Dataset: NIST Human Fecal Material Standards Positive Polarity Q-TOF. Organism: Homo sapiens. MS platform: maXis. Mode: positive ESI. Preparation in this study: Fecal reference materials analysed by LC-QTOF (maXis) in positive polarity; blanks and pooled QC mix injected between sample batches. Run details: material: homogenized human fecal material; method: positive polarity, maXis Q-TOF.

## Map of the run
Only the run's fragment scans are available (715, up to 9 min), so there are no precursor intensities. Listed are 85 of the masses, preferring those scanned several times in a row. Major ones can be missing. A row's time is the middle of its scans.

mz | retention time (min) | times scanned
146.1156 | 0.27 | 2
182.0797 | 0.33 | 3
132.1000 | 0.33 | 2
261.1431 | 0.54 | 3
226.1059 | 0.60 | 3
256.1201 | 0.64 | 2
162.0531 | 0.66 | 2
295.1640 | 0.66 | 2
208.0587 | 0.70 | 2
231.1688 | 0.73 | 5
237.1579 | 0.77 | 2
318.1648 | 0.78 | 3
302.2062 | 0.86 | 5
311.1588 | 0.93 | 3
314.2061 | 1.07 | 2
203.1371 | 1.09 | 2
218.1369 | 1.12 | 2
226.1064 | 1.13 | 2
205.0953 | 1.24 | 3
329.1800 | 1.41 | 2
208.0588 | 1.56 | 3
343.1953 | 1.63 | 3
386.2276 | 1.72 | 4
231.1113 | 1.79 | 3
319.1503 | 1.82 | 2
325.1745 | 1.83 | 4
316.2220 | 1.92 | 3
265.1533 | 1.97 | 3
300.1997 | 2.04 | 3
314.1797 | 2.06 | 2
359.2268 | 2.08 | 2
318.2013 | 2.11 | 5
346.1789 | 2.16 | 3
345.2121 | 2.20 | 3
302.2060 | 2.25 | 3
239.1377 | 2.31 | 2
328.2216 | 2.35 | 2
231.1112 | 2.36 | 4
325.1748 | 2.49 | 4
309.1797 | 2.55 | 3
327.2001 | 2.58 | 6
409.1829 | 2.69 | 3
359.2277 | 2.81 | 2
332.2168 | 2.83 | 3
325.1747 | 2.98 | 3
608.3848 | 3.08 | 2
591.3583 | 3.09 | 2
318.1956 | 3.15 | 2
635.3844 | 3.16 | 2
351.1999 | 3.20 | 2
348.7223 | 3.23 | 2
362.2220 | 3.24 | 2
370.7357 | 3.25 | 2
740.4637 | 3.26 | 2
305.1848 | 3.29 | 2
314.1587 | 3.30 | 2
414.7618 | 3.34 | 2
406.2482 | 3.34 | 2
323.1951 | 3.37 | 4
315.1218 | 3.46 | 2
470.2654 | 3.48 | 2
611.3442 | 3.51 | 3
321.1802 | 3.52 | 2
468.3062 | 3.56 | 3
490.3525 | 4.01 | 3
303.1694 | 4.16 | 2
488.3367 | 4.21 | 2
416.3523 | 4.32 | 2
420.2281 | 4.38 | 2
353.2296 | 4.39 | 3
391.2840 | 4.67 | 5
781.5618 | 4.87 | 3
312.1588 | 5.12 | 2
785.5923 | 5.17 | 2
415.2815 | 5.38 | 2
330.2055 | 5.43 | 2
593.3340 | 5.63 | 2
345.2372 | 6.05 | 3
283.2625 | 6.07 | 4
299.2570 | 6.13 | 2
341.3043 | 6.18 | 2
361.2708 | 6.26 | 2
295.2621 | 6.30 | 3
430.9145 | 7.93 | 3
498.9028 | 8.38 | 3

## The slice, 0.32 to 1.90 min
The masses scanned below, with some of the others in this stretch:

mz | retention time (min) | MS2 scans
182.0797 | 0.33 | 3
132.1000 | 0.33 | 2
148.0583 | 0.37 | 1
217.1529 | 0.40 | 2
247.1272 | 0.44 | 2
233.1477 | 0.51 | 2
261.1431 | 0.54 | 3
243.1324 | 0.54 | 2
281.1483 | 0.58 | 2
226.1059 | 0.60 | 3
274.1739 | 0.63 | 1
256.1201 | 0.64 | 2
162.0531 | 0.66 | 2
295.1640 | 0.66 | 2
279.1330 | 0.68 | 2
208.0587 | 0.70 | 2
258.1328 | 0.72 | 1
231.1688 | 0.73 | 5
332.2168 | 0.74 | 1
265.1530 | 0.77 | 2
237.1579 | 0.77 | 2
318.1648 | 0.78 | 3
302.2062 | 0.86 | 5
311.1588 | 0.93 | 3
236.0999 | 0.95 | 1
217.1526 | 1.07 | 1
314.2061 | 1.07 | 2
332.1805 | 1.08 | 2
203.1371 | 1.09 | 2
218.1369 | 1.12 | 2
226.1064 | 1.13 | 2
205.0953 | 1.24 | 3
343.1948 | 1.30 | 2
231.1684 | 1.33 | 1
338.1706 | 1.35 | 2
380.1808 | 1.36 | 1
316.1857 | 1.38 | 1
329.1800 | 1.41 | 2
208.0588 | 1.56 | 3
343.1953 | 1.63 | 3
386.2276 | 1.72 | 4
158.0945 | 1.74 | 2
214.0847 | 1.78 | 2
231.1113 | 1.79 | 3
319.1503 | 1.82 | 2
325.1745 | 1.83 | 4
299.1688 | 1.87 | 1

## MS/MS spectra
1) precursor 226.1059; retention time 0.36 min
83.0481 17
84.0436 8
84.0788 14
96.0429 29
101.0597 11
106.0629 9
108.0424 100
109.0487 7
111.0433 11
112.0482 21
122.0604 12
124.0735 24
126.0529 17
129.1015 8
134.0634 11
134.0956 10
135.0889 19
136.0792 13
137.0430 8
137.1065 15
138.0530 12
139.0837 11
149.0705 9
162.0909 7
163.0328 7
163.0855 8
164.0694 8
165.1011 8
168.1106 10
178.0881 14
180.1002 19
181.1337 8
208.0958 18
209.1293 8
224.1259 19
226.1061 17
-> Ion C11H16NO4+, likely [M+H]+ of C11H15NO4; structure open.
Peaks:
  m/z 83.0481 C5H7O+
  m/z 84.0436 C4H6NO+
  m/z 84.0788 C5H10N+
  m/z 96.0429 C5H6NO+
  m/z 101.0597 C5H9O2+
  m/z 106.0629 C7H8N+
  m/z 108.0424 C6H6NO+
  m/z 111.0433 C6H7O2+
  m/z 124.0735 C7H10NO+
  m/z 126.0529 C6H8NO2+
  m/z 134.0956 C9H12N+ loss of C2H4O4
  m/z 138.0530 C7H8NO2+ loss of C4H8O2
  m/z 164.0694 C9H10NO2+ loss of C2H6O2
  m/z 180.1002 C10H14NO2+ loss of CH2O2
  m/z 208.0958 C11H14NO3+ loss of H2O
  m/z 226.1061 C11H16NO4+ (precursor)

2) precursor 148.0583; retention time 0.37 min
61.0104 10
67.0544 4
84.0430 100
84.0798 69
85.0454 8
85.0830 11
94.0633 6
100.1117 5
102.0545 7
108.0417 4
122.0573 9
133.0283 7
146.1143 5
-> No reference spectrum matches. No formula scored well. By mass alone: 102.0545 C4H8NO2+, 84.0430 C4H6NO+. Often a marker: 84.0430 (glutamate or glutamine fragment); isomers are possible.

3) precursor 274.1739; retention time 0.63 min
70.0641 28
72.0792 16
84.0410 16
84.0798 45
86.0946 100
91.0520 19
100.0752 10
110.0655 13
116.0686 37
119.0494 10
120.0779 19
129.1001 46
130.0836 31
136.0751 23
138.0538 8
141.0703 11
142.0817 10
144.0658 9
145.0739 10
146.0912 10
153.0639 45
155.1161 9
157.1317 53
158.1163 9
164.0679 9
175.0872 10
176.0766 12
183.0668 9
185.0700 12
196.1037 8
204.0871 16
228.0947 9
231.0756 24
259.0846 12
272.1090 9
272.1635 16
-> Ion formula probably C12H24N3O4+. A better scan would help confirm this.
Peaks:
  m/z 70.0641 C4H8N+
  m/z 72.0792 C4H10N+
  m/z 84.0798 C5H10N+
  m/z 86.0946 C5H12N+
  m/z 91.0520 C7H7+
  m/z 100.0752 C5H10NO+
  m/z 116.0686 C5H10NO2+
  m/z 129.1001 C6H13N2O+
  m/z 130.0836 C6H12NO2+
  m/z 136.0751 C8H10NO+
  m/z 138.0538 C7H8NO2+
  m/z 145.0739 C9H9N2+
  m/z 146.0912 C5H12N3O2+
  m/z 155.1161 C8H15N2O+
  m/z 157.1317 C8H17N2O+
  m/z 158.1163 C8H16NO2+
  m/z 164.0679 C9H10NO2+

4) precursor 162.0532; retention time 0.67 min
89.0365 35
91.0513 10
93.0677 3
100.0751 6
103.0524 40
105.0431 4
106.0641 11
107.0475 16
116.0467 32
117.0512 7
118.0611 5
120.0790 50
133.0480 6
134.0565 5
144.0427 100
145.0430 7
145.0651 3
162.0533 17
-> Ion formula probably C9H8NO2+. May be an in-source fragment.
Peaks:
  m/z 89.0365 C7H5+ loss of C2H3NO2
  m/z 103.0524 C8H7+ loss of CHNO2
  m/z 106.0641 C7H8N+ loss of C2O2
  m/z 107.0475 C7H7O+ loss of C2HNO
  m/z 144.0427 C9H6NO+ loss of H2O
  m/z 162.0533 C9H8NO2+ (precursor)

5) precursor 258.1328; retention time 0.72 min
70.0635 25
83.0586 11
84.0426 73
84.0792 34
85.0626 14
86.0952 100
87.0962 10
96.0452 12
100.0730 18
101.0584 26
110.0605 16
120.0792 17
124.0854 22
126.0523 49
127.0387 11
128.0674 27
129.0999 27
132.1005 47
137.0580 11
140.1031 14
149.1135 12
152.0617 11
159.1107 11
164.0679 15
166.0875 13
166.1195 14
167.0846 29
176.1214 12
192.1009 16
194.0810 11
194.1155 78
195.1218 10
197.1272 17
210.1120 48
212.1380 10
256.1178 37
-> Ion formula probably C12H20NO5+. Class: Carboxylic acids and derivatives.
Peaks:
  m/z 70.0635 C4H8N+
  m/z 84.0426 C4H6NO+
  m/z 84.0792 C5H10N+
  m/z 85.0626 C5H9O+
  m/z 86.0952 C5H12N+
  m/z 101.0584 C5H9O2+
  m/z 127.0387 C6H7O3+
  m/z 132.1005 C6H14NO2+
  m/z 137.0580 C8H9O2+
  m/z 164.0679 C9H10NO2+
  m/z 166.1195 C10H16NO+ loss of C2H4O4
  m/z 192.1009 C11H14NO2+
  m/z 194.1155 C11H16NO2+ loss of CH2O2 + H2O

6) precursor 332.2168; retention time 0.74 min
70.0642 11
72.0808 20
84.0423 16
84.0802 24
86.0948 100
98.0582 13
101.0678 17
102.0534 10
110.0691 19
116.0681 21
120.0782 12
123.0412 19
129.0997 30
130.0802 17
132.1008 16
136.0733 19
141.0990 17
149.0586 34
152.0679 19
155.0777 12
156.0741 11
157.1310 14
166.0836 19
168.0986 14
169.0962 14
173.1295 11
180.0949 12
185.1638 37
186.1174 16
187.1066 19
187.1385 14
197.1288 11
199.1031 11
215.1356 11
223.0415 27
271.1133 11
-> Ion formula probably C15H30N3O5+.
Possible structures for C15H29N3O5 [M+H]+ (probability):
  Leu-Val-Thr, CC(C)CC(N)C(=O)NC(C(=O)NC(C(=O)O)C(C)O)C(C)C (10%)
  Ile-Ser-Ile, CCC(C)C(N)C(=O)NC(CO)C(=O)NC(C(=O)O)C(C)CC (6%)
  Ser-Ile-Ile, CCC(C)C(NC(=O)C(NC(=O)C(N)CO)C(C)CC)C(=O)O (6%)
  not listed (78%)
Peaks:
  m/z 70.0642 C4H8N+
  m/z 72.0808 C4H10N+
  m/z 84.0423 C4H6NO+
  m/z 84.0802 C5H10N+
  m/z 86.0948 C5H12N+
  m/z 98.0582 C5H8NO+
  m/z 102.0534 C4H8NO2+
  m/z 110.0691 C5H8N3+
  m/z 116.0681 C5H10NO2+
  m/z 123.0412 C5H5N3O+•
  m/z 129.0997 C6H13N2O+
  m/z 132.1008 C6H14NO2+
  m/z 136.0733 C8H10NO+
  m/z 149.0586 C9H9O2+
  m/z 152.0679 C8H10NO2+
  m/z 156.0741 C6H10N3O2+
  m/z 157.1310 C8H17N2O+
  m/z 166.0836 C9H12NO2+
  m/z 169.0962 C8H13N2O2+
  m/z 173.1295 C13H17+
  m/z 180.0949 C5H14N3O4+
  m/z 185.1638 C10H21N2O+
  m/z 187.1066 C8H15N2O3+
  m/z 215.1356 C10H19N2O3+

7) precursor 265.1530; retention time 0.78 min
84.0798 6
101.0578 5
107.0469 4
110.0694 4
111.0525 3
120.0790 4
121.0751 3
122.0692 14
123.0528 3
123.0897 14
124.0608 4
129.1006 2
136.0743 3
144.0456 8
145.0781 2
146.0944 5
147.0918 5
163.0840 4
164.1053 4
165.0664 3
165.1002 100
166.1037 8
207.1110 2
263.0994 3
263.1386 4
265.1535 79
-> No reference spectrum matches. Tentative formulas, best first: C14H21N2O3+, score 0.18. By mass alone: 146.0944 C10H12N+, 84.0798 C5H10N+.

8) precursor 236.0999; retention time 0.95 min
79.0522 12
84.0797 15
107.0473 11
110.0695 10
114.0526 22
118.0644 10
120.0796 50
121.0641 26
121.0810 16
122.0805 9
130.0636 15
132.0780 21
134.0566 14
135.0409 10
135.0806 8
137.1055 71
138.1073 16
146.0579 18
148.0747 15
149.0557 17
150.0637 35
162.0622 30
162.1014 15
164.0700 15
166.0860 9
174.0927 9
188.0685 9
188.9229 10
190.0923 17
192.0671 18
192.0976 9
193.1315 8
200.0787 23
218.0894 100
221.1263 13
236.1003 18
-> Ion formula probably C9H15N3NaO3+.
Peaks:
  m/z 84.0797 C5H10N+
  m/z 107.0473 C7H7O+
  m/z 110.0695 C5H8N3+
  m/z 114.0526 C5H8NO2+
  m/z 118.0644 C8H8N+
  m/z 121.0641 C8H9O+
  m/z 122.0805 C4H12NO3+
  m/z 132.0780 C7H11NNa+
  m/z 134.0566 C6H9NNaO+
  m/z 135.0409 C6H8NaO2+
  m/z 137.1055 C8H13N2+ loss of CH2NNaO3
  m/z 146.0579 C9H8NO+
  m/z 148.0747 C9H10NO+
  m/z 149.0557 C7H10NaO2+ loss of C2H5N3O
  m/z 150.0637 C7H8N3O+
  m/z 162.0622 C6H9N3NaO+ loss of C3H6O2
  m/z 162.1014 C9H12N3+
  m/z 164.0700 C9H10NO2+
  m/z 190.0923 C8H13N3NaO+ loss of CH2O2
  m/z 236.1003 C9H15N3NaO3+ (precursor)

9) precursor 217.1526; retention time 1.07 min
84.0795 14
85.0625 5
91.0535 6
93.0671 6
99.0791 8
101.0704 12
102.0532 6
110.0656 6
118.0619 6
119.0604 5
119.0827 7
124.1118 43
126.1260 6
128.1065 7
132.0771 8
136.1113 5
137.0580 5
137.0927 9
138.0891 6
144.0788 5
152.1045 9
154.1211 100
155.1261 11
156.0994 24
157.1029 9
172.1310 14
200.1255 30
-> Ion formula probably C10H21N2O3+. A better scan would help confirm this.
Peaks:
  m/z 84.0795 C5H10N+
  m/z 91.0535 C7H7+
  m/z 99.0791 C6H11O+
  m/z 101.0704 C4H9N2O+
  m/z 102.0532 C4H8NO2+
  m/z 124.1118 C8H14N+ loss of C2H7NO3
  m/z 126.1260 C8H16N+ loss of C2H5NO3
  m/z 128.1065 C7H14NO+ loss of C3H7NO2
  m/z 136.1113 C9H14N+
  m/z 138.0891 C8H12NO+
  m/z 152.1045 C9H14NO+
  m/z 154.1211 C9H16NO+ loss of CH5NO2
  m/z 156.0994 C8H14NO2+ loss of C2H7NO
  m/z 172.1310 C9H18NO2+ loss of CH3NO
  m/z 200.1255 C10H18NO3+ loss of NH3

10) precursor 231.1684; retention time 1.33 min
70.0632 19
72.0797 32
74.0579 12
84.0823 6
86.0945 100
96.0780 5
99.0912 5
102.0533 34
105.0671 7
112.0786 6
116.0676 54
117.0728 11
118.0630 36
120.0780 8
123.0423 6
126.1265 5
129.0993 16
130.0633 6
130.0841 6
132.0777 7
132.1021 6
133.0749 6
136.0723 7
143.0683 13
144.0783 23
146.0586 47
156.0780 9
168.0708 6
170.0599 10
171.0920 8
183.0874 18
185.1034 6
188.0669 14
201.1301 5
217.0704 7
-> Ion C11H23N2O3+, likely [M+H]+ of C11H22N2O3; structure open. Class: Carboxylic acids and derivatives. A better scan would help confirm this.
Peaks:
  m/z 70.0632 C4H8N+
  m/z 72.0797 C4H10N+
  m/z 86.0945 C5H12N+
  m/z 99.0912 C5H11N2+
  m/z 102.0533 C4H8NO2+
  m/z 118.0630 C8H8N+
  m/z 123.0423 C7H7O2+
  m/z 126.1265 C8H16N+
  m/z 130.0841 C6H12NO2+
  m/z 133.0749 C8H9N2+
  m/z 143.0683 C7H11O3+ loss of C4H12N2

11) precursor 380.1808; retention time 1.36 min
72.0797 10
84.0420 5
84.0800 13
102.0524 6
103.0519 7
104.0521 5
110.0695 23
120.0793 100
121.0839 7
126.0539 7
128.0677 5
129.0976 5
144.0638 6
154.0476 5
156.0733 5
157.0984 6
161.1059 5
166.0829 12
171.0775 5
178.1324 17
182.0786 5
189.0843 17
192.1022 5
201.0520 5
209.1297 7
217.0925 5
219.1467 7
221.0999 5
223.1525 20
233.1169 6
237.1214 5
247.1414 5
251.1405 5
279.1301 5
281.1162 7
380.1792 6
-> Ion C18H26N3O6+, likely [M+H]+ of C18H25N3O6; structure open.
Possible structures for C18H25N3O6 [M+H]+ (probability):
  Val-Phe-Asp, CC(C)C(N)C(=O)NC(Cc1ccccc1)C(=O)NC(CC(=O)O)C(=O)O (14%)
  not listed (86%)
Peaks:
  m/z 72.0797 C4H10N+
  m/z 84.0800 C5H10N+
  m/z 103.0519 C8H7+
  m/z 110.0695 C5H8N3+
  m/z 126.0539 C6H8NO2+
  m/z 144.0638 C6H10NO3+
  m/z 154.0476 C7H8NO3+
  m/z 157.0984 C12H13+
  m/z 161.1059 C10H13N2+
  m/z 178.1324 C10H16N3+
  m/z 182.0786 C9H12NO3+
  m/z 189.0843 C7H13N2O4+
  m/z 201.0520 C12H9O3+
  m/z 209.1297 C16H17+
  m/z 219.1467 C13H19N2O+
  m/z 221.0999 C9H17O6+
  m/z 237.1214 C12H17N2O3+
  m/z 247.1414 C14H19N2O2+
  m/z 279.1301 C14H19N2O4+
  m/z 380.1792 C18H26N3O6+ (precursor)

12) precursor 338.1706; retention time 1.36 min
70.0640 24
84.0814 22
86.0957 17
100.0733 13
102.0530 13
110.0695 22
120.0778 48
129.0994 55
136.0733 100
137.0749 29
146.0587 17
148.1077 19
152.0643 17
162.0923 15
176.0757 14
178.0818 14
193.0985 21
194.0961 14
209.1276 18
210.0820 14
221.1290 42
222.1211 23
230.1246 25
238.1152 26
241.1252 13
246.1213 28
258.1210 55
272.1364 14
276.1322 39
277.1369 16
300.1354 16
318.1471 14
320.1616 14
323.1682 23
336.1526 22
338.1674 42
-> Ion C16H24N3O5+, likely [M+H]+ of C16H23N3O5; structure open.
Possible structures for C16H23N3O5 [M+H]+ (probability):
  Tyr-Gly-Val, CC(C)C(NC(=O)CNC(=O)C(N)Cc1ccc(O)cc1)C(=O)O (7%)
  Gly-Tyr-Val, CC(C)C(NC(=O)C(Cc1ccc(O)cc1)NC(=O)CN)C(=O)O (5%)
  Gly-Val-Tyr, CC(C)C(NC(=O)CN)C(=O)NC(Cc1ccc(O)cc1)C(=O)O (4%)
  not listed (84%)
Peaks:
  m/z 70.0640 C4H8N+
  m/z 86.0957 C5H12N+
  m/z 102.0530 C4H8NO2+
  m/z 110.0695 C5H8N3+
  m/z 136.0733 C8H10NO+
  m/z 146.0587 C9H8NO+
  m/z 152.0643 C3H10N3O4+
  m/z 193.0985 C15H13+
  m/z 209.1276 C11H17N2O2+
  m/z 222.1211 C11H16N3O2+
  m/z 230.1246 C13H16N3O+
  m/z 238.1152 C11H16N3O3+
  m/z 246.1213 C13H16N3O2+ loss of C3H8O3
  m/z 258.1210 C14H16N3O2+
  m/z 272.1364 C15H18N3O2+
  m/z 276.1322 C14H18N3O3+ loss of C2H6O2
  m/z 338.1674 C16H24N3O5+ (precursor)

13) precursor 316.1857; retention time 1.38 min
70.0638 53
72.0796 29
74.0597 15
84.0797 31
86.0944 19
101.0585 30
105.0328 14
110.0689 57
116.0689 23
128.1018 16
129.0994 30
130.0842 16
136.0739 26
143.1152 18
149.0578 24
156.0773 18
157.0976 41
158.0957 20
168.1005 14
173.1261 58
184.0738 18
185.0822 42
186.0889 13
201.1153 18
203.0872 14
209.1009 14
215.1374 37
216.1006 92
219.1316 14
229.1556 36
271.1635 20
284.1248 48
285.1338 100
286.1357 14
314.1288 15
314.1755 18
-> Ion C14H26N3O5+, likely [M+H]+ of C14H25N3O5; structure open.
Possible structures for C14H25N3O5 [M+H]+ (probability):
  Thr-Val-Pro, CC(C)C(NC(=O)C(N)C(C)O)C(=O)N1CCCC1C(=O)O (8%)
  Ser-Ile-Pro, CCC(C)C(NC(=O)C(N)CO)C(=O)N1CCCC1C(=O)O (4%)
  Leu-Ser-Pro, CC(C)CC(N)C(=O)NC(CO)C(=O)N1CCCC1C(=O)O (3%)
  not listed (85%)
Peaks:
  m/z 70.0638 C4H8N+
  m/z 72.0796 C4H10N+
  m/z 74.0597 C3H8NO+
  m/z 84.0797 C5H10N+
  m/z 86.0944 C5H12N+
  m/z 101.0585 C5H9O2+
  m/z 105.0328 C7H5O+
  m/z 110.0689 C5H8N3+
  m/z 116.0689 C5H10NO2+
  m/z 130.0842 C6H12NO2+
  m/z 136.0739 C8H10NO+
  m/z 143.1152 C7H15N2O+
  m/z 149.0578 C9H9O2+
  m/z 158.0957 C11H12N+
  m/z 168.1005 C9H14NO2+
  m/z 173.1261 C8H17N2O2+
  m/z 185.0822 C12H11NO+•
  m/z 186.0889 C12H12NO+
  m/z 209.1009 C11H15NO3+•
  m/z 215.1374 C10H19N2O3+
  m/z 216.1006 C13H14NO2+
  m/z 219.1316 C9H19N2O4+ loss of C5H7NO
  m/z 271.1635 C13H23N2O4+ loss of CH3NO

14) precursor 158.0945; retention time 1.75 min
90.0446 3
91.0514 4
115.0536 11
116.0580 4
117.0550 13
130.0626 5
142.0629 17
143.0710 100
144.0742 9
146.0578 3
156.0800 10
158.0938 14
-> Ion C11H12N+, likely [M+H]+ of C11H11N; structure open.
Peaks:
  m/z 115.0536 C9H7+ loss of C2H5N
  m/z 117.0550 C8H7N+•
  m/z 130.0626 C9H8N+ loss of C2H4
  m/z 142.0629 C10H8N+ loss of CH4
  m/z 143.0710 C10H9N+•
  m/z 158.0938 C11H12N+ (precursor)

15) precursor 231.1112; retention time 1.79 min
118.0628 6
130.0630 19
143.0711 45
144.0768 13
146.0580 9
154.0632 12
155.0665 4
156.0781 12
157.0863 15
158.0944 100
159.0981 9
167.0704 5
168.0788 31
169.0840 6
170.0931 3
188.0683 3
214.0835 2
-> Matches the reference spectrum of Tetrahydroharman-3-carboxylic acid. Formula C13H14N2O2, ion [M+H]+, structure [nH]1c2c(c3ccccc13)CC(C(=O)O)NC2C. Class: Harmala alkaloids.
Peaks:
  m/z 118.0628 C8H8N+
  m/z 130.0630 C9H8N+ indolylmethyl (quinolinium)
  m/z 143.0711 C10H9N+•
  m/z 146.0580 C9H8NO+ loss of C4H7NO
  m/z 154.0632 C11H8N+ loss of C2H7NO2
  m/z 156.0781 C11H10N+ loss of C2H5NO2
  m/z 157.0863 C11H11N+•
  m/z 158.0944 C11H12N+ loss of C2H3NO2
  m/z 168.0788 C12H10N+ loss of CH5NO2
  m/z 188.0683 C11H10NO2+ loss of C2H5N
  m/z 214.0835 C13H12NO2+ loss of NH3

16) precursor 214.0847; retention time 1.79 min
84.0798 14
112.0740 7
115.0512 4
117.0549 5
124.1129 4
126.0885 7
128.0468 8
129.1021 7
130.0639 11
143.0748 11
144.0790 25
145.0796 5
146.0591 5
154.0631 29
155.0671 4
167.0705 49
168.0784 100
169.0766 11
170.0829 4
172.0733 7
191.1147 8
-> Appears at about the same time as scan 15, and the two masses fit one molecule, C13H14N2O2, as [M+H]+ there and [M+H-NH3]+ here. So this ion is probably C13H12NO2+.
Possible structures for C13H11NO2 [M+H]+ (probability):
  5-(1H-indol-3-yl)penta-2,4-dienoic acid, O=C(O)C=CC=Cc1c[nH]c2ccccc12 (7%)
  2-(3H-pyrrolo[1,2-a]indol-3-yl)acetic acid, O=C(O)CC1C=Cn2c1cc1ccccc12 (5%)
  not listed (88%)
Peaks:
  m/z 128.0468 C9H6N+ loss of C4H6O2
  m/z 130.0639 C9H8N+ loss of C4H4O2
  m/z 144.0790 C10H10N+ loss of C3H2O2
  m/z 146.0591 C9H8NO+ loss of C4H4O
  m/z 154.0631 C11H8N+ loss of C2H4O2
  m/z 167.0705 C12H9N+•
  m/z 168.0784 C12H10N+ loss of CH2O2
  m/z 172.0733 C11H10NO+ loss of C2H2O

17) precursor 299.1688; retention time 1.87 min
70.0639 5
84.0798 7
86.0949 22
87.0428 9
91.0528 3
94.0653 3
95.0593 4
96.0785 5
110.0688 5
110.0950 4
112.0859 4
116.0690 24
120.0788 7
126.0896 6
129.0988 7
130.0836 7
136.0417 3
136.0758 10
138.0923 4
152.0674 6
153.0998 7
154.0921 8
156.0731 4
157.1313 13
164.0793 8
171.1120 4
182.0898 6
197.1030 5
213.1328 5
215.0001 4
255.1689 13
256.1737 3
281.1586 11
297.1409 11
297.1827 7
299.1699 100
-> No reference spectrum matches. Tentative formulas, best first: C13H23N4O4+, score 0.32. By mass alone: 116.0690 C5H10NO2+, 110.0950 C7H12N+, 95.0593 C5H7N2+, 94.0653 C6H8N+, 91.0528 C7H7+, 87.0428 C4H7O2+, 86.0949 C5H12N+, 84.0798 C5H10N+, 70.0639 C4H8N+. Often a marker: 86.0949 (leucine or isoleucine immonium), 84.0798 (lysine or pipecolate immonium), 70.0639 (proline immonium); isomers are possible.

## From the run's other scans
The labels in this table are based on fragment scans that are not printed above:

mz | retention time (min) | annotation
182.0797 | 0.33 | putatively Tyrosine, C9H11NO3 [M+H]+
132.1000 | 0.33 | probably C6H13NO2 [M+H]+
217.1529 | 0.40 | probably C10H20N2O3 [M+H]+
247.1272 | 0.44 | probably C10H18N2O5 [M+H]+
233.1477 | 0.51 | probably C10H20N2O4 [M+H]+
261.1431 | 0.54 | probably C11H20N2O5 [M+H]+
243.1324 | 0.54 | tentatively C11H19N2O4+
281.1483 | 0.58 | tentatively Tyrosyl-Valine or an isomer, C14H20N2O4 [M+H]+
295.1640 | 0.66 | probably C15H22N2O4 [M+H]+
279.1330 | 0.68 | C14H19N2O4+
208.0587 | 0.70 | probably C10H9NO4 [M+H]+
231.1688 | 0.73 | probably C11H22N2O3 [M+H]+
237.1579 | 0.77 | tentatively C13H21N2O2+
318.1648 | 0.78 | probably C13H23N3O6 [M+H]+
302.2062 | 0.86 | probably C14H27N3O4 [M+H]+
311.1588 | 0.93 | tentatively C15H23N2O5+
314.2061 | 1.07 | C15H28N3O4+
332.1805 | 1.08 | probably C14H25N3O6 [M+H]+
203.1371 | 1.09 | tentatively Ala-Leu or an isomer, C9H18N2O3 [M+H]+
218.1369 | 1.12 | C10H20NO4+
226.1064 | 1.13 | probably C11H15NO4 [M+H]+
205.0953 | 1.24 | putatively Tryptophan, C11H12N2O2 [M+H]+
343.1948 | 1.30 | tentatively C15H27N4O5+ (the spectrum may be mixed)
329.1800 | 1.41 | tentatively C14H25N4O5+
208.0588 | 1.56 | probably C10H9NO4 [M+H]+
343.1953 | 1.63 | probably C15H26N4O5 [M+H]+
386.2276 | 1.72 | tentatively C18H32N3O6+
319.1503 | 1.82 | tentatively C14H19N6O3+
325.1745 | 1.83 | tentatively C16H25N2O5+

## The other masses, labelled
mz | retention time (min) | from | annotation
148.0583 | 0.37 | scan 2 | unknown
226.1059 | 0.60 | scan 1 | probably C11H15NO4 [M+H]+
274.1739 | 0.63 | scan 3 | tentatively C12H24N3O4+
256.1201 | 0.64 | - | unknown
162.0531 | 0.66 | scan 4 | tentatively C9H8NO2+
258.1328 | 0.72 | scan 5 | tentatively C12H20NO5+
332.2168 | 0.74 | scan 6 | tentatively C15H30N3O5+
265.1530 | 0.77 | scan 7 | unknown
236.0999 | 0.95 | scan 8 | tentatively C9H15N3NaO3+
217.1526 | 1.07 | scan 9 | tentatively C10H21N2O3+
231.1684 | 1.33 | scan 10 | probably C11H22N2O3 [M+H]+
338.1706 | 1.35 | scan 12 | probably C16H23N3O5 [M+H]+
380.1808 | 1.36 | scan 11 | probably C18H25N3O6 [M+H]+
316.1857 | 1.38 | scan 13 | probably C14H25N3O5 [M+H]+
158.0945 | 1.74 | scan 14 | probably C11H11N [M+H]+
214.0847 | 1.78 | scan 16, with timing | probably [M+H-NH3]+ of the molecule that gives 231.1113 (putatively Tetrahydroharman-3-carboxylic acid)
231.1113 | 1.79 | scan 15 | putatively Tetrahydroharman-3-carboxylic acid, C13H14N2O2 [M+H]+
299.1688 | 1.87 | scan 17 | unknown

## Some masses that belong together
- At 1.79 min, 2 masses probably come from one molecule, putatively Tetrahydroharman-3-carboxylic acid (C13H14N2O2): 231.1113 [M+H]+ and 214.0847 [M+H-NH3]+.